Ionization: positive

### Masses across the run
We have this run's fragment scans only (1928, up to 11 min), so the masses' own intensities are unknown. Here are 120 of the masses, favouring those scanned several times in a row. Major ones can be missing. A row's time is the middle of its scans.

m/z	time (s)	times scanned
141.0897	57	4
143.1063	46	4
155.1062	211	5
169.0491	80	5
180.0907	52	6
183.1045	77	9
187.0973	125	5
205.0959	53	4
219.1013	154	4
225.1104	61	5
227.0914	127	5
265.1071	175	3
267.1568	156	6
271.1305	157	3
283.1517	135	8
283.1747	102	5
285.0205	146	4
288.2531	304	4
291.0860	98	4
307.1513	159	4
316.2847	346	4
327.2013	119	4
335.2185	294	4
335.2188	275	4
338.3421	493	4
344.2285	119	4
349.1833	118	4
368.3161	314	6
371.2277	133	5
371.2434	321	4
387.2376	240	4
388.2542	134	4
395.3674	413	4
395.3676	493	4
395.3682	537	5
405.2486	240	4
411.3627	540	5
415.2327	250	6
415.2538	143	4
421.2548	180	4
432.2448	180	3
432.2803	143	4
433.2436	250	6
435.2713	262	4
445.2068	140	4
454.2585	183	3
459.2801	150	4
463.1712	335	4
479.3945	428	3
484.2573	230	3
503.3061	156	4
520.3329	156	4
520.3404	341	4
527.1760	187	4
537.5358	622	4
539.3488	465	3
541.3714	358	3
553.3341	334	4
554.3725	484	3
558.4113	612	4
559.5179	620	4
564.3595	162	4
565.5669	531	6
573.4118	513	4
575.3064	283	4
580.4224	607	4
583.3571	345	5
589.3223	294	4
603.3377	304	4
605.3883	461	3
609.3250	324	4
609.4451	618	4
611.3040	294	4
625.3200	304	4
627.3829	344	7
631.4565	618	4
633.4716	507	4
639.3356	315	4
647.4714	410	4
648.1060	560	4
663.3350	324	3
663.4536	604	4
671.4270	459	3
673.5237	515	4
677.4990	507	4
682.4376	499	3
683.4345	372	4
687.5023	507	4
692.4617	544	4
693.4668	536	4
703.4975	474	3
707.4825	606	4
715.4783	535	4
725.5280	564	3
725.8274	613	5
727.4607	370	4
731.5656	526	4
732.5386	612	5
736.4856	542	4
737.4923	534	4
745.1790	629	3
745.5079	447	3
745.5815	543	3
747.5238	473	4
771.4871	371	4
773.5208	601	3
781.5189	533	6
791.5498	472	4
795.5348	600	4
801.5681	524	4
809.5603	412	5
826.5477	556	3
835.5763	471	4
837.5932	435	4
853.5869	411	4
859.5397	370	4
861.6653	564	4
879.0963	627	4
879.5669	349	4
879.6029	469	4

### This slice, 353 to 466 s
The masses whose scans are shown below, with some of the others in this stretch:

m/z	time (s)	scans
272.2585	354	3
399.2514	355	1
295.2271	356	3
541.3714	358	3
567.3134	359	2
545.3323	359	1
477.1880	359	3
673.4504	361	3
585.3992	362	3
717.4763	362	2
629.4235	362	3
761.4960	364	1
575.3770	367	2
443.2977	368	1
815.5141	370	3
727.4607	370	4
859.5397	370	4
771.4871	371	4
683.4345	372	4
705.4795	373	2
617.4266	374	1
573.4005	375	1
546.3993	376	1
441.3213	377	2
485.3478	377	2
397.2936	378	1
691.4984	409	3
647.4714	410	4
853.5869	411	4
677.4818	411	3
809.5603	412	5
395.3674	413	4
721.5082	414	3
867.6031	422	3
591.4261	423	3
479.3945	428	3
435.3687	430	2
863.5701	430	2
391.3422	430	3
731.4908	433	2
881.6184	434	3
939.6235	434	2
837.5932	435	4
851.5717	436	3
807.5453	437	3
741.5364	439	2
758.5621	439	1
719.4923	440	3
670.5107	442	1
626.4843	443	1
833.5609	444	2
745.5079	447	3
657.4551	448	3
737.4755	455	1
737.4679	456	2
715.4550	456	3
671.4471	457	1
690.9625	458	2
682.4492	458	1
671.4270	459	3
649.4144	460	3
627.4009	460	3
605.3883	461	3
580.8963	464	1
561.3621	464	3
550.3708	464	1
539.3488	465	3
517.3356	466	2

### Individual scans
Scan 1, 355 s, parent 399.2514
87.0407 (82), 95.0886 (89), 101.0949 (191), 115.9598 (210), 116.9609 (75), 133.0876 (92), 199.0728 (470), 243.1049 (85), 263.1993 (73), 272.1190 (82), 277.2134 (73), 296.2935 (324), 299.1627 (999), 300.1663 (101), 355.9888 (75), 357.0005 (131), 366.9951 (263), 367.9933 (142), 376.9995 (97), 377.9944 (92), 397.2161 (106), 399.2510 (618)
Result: Best ion formula, uncertain: C18H40O7P+.

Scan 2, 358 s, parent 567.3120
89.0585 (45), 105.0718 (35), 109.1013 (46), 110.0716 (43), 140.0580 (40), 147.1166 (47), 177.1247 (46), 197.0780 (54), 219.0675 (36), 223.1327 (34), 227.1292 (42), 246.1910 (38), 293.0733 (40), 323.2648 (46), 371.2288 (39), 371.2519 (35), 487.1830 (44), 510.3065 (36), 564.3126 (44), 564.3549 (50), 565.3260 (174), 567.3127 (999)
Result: Best ion formula, uncertain: C28H48NaO10+. This ion alone may not settle the call.

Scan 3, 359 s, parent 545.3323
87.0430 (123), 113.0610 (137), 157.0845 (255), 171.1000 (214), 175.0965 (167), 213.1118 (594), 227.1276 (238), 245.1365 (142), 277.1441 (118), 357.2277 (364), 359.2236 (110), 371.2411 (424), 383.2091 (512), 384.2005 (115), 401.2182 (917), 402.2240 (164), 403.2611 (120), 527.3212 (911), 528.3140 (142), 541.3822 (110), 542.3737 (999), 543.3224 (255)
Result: Best ion formula, uncertain: C28H49O10+. A better scan would help confirm this.

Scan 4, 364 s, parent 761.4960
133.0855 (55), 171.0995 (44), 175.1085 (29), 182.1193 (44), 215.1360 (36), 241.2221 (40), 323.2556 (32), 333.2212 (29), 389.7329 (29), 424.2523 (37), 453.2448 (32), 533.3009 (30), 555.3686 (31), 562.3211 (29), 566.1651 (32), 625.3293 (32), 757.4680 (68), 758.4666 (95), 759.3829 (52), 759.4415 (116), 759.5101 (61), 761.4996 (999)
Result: By mass alone: 133.0855 C6H13O3+. Possible markers: 133.0855 (polyethylene glycol unit).

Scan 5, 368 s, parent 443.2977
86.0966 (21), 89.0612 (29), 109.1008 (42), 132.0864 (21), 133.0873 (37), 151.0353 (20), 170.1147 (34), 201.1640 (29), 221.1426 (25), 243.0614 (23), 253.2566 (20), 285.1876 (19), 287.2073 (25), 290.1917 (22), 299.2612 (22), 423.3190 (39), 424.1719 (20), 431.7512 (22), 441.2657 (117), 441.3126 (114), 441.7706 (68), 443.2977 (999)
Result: By mass alone: 109.1008 C8H13+, 86.0966 C5H12N+. Possible markers: 86.0966 (leucine or isoleucine immonium).

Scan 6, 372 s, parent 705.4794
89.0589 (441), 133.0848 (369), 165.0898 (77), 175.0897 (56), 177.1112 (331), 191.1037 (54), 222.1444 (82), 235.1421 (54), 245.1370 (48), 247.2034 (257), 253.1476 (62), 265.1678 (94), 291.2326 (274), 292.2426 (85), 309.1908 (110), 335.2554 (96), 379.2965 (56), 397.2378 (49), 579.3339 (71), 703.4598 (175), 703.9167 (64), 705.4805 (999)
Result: Tentatively CCCCCCCCCc1ccc(OCCOCCOCCOCCOCCOCCOCCOCCOCCOCCOCCO)cc1 (C37H68O12, [M+H]+). A better scan would help confirm this. Estimated probability 0.65.
Fragment ions:
  705.4805: C37H69O12+ precursor
  579.3339: C28H51O12+
  309.1908: C14H29O7+
  291.2326: C19H31O2+
  245.1370: C12H21O5+
  177.1112: C8H17O4+
  165.0898: C10H13O2+
  133.0848: C6H13O3+
  89.0589: C4H9O2+
Ranked candidates for C37H68O12 [M+H]+:
  CCCCCCCCCc1ccc(OCCOCCOCCOCCOCCOCCOCCOCCOCCOCCOCCO)cc1: 0.65
  CCCCCC(C)(CC)c1ccc(OCCOCCOCCOCCOCCOCCOCCOCCOCCOCCOCCO)cc1: 0.03
  something else: 0.32

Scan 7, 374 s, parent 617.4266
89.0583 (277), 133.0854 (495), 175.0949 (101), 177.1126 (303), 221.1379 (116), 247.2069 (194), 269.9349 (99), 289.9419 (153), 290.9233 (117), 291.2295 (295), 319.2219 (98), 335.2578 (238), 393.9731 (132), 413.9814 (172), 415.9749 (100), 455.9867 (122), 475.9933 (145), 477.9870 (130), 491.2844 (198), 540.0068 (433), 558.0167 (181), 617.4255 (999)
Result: Nonoxynol-9, CCCCCCCCCc1ccc(OCCOCCOCCOCCOCCOCCOCCOCCOCCO)cc1 or a close isomer (C33H60O10, [M+H]+).

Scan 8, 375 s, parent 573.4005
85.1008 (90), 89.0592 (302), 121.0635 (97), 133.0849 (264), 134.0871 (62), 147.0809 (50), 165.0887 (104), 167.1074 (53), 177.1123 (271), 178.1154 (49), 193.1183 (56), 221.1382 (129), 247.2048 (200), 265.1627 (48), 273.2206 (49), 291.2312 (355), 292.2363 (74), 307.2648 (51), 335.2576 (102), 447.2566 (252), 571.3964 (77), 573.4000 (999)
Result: C31H57O9+; most likely C31H56O9 as [M+H]+. No structure assigned. Estimated probability 0.78.
Fragment ions:
  447.2566: C22H39O9+
  335.2576: C21H35O3+
  291.2312: C19H31O2+
  273.2206: C19H29O+
  247.2048: C17H27O+
  147.0809: C10H11O+
  85.1008: C6H13+
Ranked candidates for C31H56O9 [M+H]+:
  CCCCCCC(C)(C)c1ccc(OCCOCCOCCOCCOCCOCCOCCOCCO)cc1: 0.18
  CCCCCCCCCc1ccc(OCCOCCOCCOCCOCCOCCOCCOCCO)cc1: 0.15
  something else: 0.67

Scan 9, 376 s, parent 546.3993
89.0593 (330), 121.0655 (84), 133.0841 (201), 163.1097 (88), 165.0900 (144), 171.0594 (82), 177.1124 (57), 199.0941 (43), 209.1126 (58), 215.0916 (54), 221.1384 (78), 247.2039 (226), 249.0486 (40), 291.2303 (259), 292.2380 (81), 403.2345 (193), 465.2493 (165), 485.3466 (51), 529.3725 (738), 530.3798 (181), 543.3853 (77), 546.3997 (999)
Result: C29H56NO8+; most likely C29H52O8 as [M+NH4]+. No structure assigned. Estimated probability 0.82.
Fragment ions:
  546.3997: C29H56NO8+ precursor
  529.3725: C29H53O8+ (loss of NH3)
  485.3466: C27H49O7+ (loss of C2H7NO)
  292.2380: C19H32O2+•
  291.2303: C19H31O2+
  215.0916: C10H15O5+
  165.0900: C10H13O2+
  121.0655: C8H9O+
Ranked candidates for C29H52O8 [M+NH4]+:
  CCCCCCC(C)(C)c1ccc(OCCOCCOCCOCCOCCOCCOCCO)cc1: 0.21
  CCCCCCCCCc1ccc(OCCOCCOCCOCCOCCOCCOCCO)cc1: 0.12
  something else: 0.67

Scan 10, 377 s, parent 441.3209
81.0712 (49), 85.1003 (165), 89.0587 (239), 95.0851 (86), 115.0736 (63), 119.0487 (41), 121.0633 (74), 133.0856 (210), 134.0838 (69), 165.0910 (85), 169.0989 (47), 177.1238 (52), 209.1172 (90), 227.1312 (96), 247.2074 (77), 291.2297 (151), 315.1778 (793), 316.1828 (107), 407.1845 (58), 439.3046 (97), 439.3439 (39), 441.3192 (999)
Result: Best ion formula, uncertain: C25H45O6+.

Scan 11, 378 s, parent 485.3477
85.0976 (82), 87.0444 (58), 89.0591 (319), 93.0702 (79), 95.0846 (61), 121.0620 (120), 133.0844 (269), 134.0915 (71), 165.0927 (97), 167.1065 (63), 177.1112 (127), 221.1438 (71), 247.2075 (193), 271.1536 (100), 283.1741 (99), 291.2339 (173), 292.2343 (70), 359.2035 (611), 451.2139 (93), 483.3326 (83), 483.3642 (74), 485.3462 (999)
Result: Composition C27H49O7+; not identified further. A better scan would help confirm this.

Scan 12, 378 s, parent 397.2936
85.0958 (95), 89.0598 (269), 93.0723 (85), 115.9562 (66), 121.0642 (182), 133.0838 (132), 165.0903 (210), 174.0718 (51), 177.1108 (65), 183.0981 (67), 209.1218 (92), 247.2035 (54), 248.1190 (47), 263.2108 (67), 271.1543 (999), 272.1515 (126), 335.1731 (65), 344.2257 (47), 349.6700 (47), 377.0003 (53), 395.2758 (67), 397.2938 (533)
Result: Best ion formula, uncertain: C23H41O5+. A better scan would help confirm this. Estimated probability 0.81.
Fragment ions:
  397.2938: C23H41O5+ precursor
  271.1543: C14H23O5+
  165.0903: C10H13O2+
  121.0642: C8H9O+

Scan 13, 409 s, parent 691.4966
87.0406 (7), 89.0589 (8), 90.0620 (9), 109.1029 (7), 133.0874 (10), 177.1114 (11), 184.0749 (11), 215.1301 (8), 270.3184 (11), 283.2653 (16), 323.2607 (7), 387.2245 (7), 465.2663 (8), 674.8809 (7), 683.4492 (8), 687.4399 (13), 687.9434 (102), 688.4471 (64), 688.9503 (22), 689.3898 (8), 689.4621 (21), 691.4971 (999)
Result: By mass alone: 89.0589 C4H9O2+.

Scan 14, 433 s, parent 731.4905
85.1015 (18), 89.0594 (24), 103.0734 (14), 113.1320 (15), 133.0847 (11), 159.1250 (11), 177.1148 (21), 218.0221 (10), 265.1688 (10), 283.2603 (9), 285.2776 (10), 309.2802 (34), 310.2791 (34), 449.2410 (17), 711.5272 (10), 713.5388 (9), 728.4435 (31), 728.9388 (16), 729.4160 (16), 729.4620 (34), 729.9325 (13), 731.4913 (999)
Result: By mass alone: 113.1320 C8H17+, 89.0594 C4H9O2+, 85.1015 C6H13+. Possible markers: 89.0594 (polyethylene glycol unit).

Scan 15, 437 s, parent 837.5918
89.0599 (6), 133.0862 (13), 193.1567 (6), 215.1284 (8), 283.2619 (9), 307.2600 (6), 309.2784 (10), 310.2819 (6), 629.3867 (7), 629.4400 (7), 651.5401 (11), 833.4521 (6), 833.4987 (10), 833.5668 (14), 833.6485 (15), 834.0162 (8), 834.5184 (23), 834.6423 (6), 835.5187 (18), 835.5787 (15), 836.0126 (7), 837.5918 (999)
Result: By mass alone: 133.0862 C6H13O3+, 89.0599 C4H9O2+. Possible markers: 133.0862 (polyethylene glycol unit), 89.0599 (polyethylene glycol unit).

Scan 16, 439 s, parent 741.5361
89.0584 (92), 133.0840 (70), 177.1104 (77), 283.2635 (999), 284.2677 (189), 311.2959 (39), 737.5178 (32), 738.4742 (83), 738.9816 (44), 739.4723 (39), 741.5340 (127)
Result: [M+H]+ of C38H76O13; a weak lead is CCCCCCCCCCCCCCCC(=O)OCCOCCOCCOCCOCCOCCOCCOCCOCCOCCOCCO or something close to it. A better scan would help confirm this. Estimated probability 0.70.
Fragment ions:
  741.5340: C38H77O13+ precursor
  283.2635: C18H35O2+

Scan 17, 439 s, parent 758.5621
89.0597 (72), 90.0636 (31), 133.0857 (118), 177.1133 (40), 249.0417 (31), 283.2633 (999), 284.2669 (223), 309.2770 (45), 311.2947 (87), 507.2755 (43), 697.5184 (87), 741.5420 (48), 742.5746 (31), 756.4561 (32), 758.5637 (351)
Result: Comes out with scan 16, and together they fit one molecule, C38H76O13, as [M+H]+ there and [M+NH4]+ here. [M+NH4]+ of C38H76O13; a weak lead is CCCCCCCCCCCCCCCC(=O)OCCOCCOCCOCCOCCOCCOCCOCCOCCOCCOCCO or something close to it. Estimated probability 0.69.
Fragment ions:
  758.5637: C38H80NO13+ precursor
  311.2947: C20H39O2+
  309.2770: C20H37O2+
  283.2633: C18H35O2+
  133.0857: C6H13O3+
  89.0597: C4H9O2+

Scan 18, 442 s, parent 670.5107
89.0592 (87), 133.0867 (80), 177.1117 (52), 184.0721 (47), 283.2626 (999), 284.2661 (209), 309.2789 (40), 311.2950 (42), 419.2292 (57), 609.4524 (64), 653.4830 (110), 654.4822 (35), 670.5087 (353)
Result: Best ion formula, uncertain: C34H72NO11+. This ion alone may not settle the call. Estimated probability 0.65.
Fragment ions:
  670.5087: C34H72NO11+ precursor
  653.4830: C34H69O11+ (loss of NH3)
  311.2950: C20H39O2+
  309.2789: C20H37O2+
  283.2626: C18H35O2+
  177.1117: C8H17O4+
  89.0592: C4H9O2+

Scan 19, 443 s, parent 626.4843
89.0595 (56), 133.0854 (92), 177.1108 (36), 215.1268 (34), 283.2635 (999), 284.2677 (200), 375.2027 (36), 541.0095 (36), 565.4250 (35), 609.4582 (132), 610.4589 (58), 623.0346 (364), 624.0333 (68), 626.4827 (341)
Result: Likely CCCCCCCCCCCCCCCC(=O)OCCOCCOCCOCCOCCOCCOCCOCCO or a close isomer (C32H64O10, [M+NH4]+). Estimated probability 0.70. Class: Fatty Acyls.
Fragment ions:
  626.4827: C32H68NO10+ precursor
  609.4582: C32H65O10+ (loss of NH3)
  283.2635: C18H35O2+
  133.0854: C6H13O3+
  89.0595: C4H9O2+

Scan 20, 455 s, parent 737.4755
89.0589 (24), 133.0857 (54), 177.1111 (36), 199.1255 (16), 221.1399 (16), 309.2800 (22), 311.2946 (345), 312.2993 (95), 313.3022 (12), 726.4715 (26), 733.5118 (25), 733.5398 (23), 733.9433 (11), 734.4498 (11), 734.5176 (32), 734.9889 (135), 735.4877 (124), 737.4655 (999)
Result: By mass alone: 133.0857 C6H13O3+, 89.0589 C4H9O2+. Possible markers: 133.0857 (polyethylene glycol unit).

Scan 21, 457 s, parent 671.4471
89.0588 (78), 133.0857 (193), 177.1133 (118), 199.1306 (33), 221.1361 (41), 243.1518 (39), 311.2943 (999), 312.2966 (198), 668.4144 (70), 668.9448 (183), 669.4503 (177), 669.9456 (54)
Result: By mass alone: 133.0857 C6H13O3+, 89.0588 C4H9O2+. Possible markers: 133.0857 (polyethylene glycol unit).

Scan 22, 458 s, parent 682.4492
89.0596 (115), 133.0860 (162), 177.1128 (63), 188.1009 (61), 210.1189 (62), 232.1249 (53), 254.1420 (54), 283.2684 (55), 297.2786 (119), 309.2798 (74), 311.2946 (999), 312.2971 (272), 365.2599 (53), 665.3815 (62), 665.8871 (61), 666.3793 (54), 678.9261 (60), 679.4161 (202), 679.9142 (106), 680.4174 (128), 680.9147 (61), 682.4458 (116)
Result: By mass alone: 133.0860 C6H13O3+, 89.0596 C4H9O2+. Possible markers: 133.0860 (polyethylene glycol unit).

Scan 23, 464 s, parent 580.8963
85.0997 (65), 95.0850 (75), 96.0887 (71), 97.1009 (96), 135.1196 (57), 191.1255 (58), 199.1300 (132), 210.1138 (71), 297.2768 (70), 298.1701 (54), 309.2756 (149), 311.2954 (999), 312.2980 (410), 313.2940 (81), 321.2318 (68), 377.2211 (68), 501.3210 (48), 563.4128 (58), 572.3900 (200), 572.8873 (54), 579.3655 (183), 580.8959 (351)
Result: By mass alone: 97.1009 C7H13+, 95.0850 C7H11+.

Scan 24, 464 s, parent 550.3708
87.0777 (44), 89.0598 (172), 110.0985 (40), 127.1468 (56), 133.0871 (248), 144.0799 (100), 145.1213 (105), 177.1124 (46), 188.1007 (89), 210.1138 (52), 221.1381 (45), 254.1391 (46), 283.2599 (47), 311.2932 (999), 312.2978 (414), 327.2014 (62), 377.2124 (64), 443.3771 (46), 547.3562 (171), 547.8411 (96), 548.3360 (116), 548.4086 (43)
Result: By mass alone: 144.0799 C10H10N+, 89.0598 C4H9O2+. Possible markers: 89.0598 (polyethylene glycol unit).

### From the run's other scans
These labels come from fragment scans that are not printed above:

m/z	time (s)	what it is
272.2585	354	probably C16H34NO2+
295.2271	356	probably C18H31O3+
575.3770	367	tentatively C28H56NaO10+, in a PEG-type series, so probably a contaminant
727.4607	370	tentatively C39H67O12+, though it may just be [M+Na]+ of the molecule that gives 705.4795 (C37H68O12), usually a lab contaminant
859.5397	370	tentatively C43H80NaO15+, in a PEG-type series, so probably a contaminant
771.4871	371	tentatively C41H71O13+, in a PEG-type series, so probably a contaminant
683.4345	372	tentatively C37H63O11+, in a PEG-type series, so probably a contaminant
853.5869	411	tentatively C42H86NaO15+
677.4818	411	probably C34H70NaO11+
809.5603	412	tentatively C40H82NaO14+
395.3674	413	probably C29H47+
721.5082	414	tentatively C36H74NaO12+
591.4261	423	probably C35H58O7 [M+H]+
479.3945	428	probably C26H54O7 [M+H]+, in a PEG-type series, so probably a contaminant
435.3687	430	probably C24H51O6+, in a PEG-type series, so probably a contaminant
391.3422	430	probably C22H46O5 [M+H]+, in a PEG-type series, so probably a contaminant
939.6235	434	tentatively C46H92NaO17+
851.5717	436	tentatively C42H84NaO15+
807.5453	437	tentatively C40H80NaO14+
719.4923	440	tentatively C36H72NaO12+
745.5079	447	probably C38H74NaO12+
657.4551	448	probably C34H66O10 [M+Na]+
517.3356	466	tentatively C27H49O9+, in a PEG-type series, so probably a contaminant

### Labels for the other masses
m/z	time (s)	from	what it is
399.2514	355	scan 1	tentatively C18H40O7P+
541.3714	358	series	likely an ethoxylated polymer, one of a series with steps of C2H4O
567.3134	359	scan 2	tentatively C28H48NaO10+
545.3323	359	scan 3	tentatively C28H49O10+
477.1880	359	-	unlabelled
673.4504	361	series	likely an ethoxylated polymer, one of a series with steps of C2H4O
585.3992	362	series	likely an ethoxylated polymer, one of a series with steps of C2H4O
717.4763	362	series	likely an ethoxylated polymer, one of a series with steps of C2H4O
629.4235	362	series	likely an ethoxylated polymer, one of a series with steps of C2H4O
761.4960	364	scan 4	unlabelled
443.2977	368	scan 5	unlabelled
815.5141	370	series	likely an ethoxylated polymer, one of a series with steps of C2H4O
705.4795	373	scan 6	tentatively CCCCCCCCCc1ccc(OCCOCCOCCOCCOCCOCCOCCOCCOCCOCCOCCO)cc1, C37H68O12 [M+H]+, usually a lab contaminant
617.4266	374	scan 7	likely Nonoxynol-9 or an isomer, C33H60O10 [M+H]+, usually a lab contaminant
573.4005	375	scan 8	probably C31H56O9 [M+H]+, in a PEG-type series, so probably a contaminant
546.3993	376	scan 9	probably C29H52O8 [M+NH4]+
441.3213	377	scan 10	tentatively C25H45O6+, in a PEG-type series, so probably a contaminant
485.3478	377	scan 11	probably C27H49O7+, in a PEG-type series, so probably a contaminant
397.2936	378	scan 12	tentatively C23H41O5+, in a PEG-type series, so probably a contaminant
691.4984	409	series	likely an ethoxylated polymer, one of a series with steps of C2H4O
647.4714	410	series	likely an ethoxylated polymer, one of a series with steps of C2H4O
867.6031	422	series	likely an ethoxylated polymer, one of a series with steps of C2H4O
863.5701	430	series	likely an ethoxylated polymer, one of a series with steps of C2H4O
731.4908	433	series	likely an ethoxylated polymer, one of a series with steps of C2H4O
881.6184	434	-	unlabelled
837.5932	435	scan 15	unlabelled
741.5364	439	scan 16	tentatively CCCCCCCCCCCCCCCC(=O)OCCOCCOCCOCCOCCOCCOCCOCCOCCOCCOCCO or an isomer, C38H76O13 [M+H]+, usually a lab contaminant
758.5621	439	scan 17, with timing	probably [M+NH4]+ of the molecule that gives 741.5364 (C38H76O13), usually a lab contaminant
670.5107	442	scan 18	tentatively C34H72NO11+
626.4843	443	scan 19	likely CCCCCCCCCCCCCCCC(=O)OCCOCCOCCOCCOCCOCCOCCOCCO or an isomer, C32H64O10 [M+NH4]+, usually a lab contaminant
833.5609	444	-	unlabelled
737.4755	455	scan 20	unlabelled
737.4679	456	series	likely an ethoxylated polymer, one of a series with steps of C2H4O
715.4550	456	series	likely an ethoxylated polymer, one of a series with steps of C2H4O
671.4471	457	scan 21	unlabelled
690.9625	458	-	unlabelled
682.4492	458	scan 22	unlabelled
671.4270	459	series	likely an ethoxylated polymer, one of a series with steps of C2H4O
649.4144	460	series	likely an ethoxylated polymer, one of a series with steps of C2H4O
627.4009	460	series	likely an ethoxylated polymer, one of a series with steps of C2H4O
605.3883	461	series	likely an ethoxylated polymer, one of a series with steps of C2H4O
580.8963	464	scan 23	unlabelled
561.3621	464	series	likely an ethoxylated polymer, one of a series with steps of C2H4O
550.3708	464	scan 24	unlabelled
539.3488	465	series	likely an ethoxylated polymer, one of a series with steps of C2H4O

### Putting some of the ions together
- At 439 s, 2 masses probably come from one molecule, tentatively CCCCCCCCCCCCCCCC(=O)OCCOCCOCCOCCOCCOCCOCCOCCOCCOCCOCCO or an isomer (C38H76O13), usually a lab contaminant: 741.5364 [M+H]+ and 758.5621 [M+NH4]+.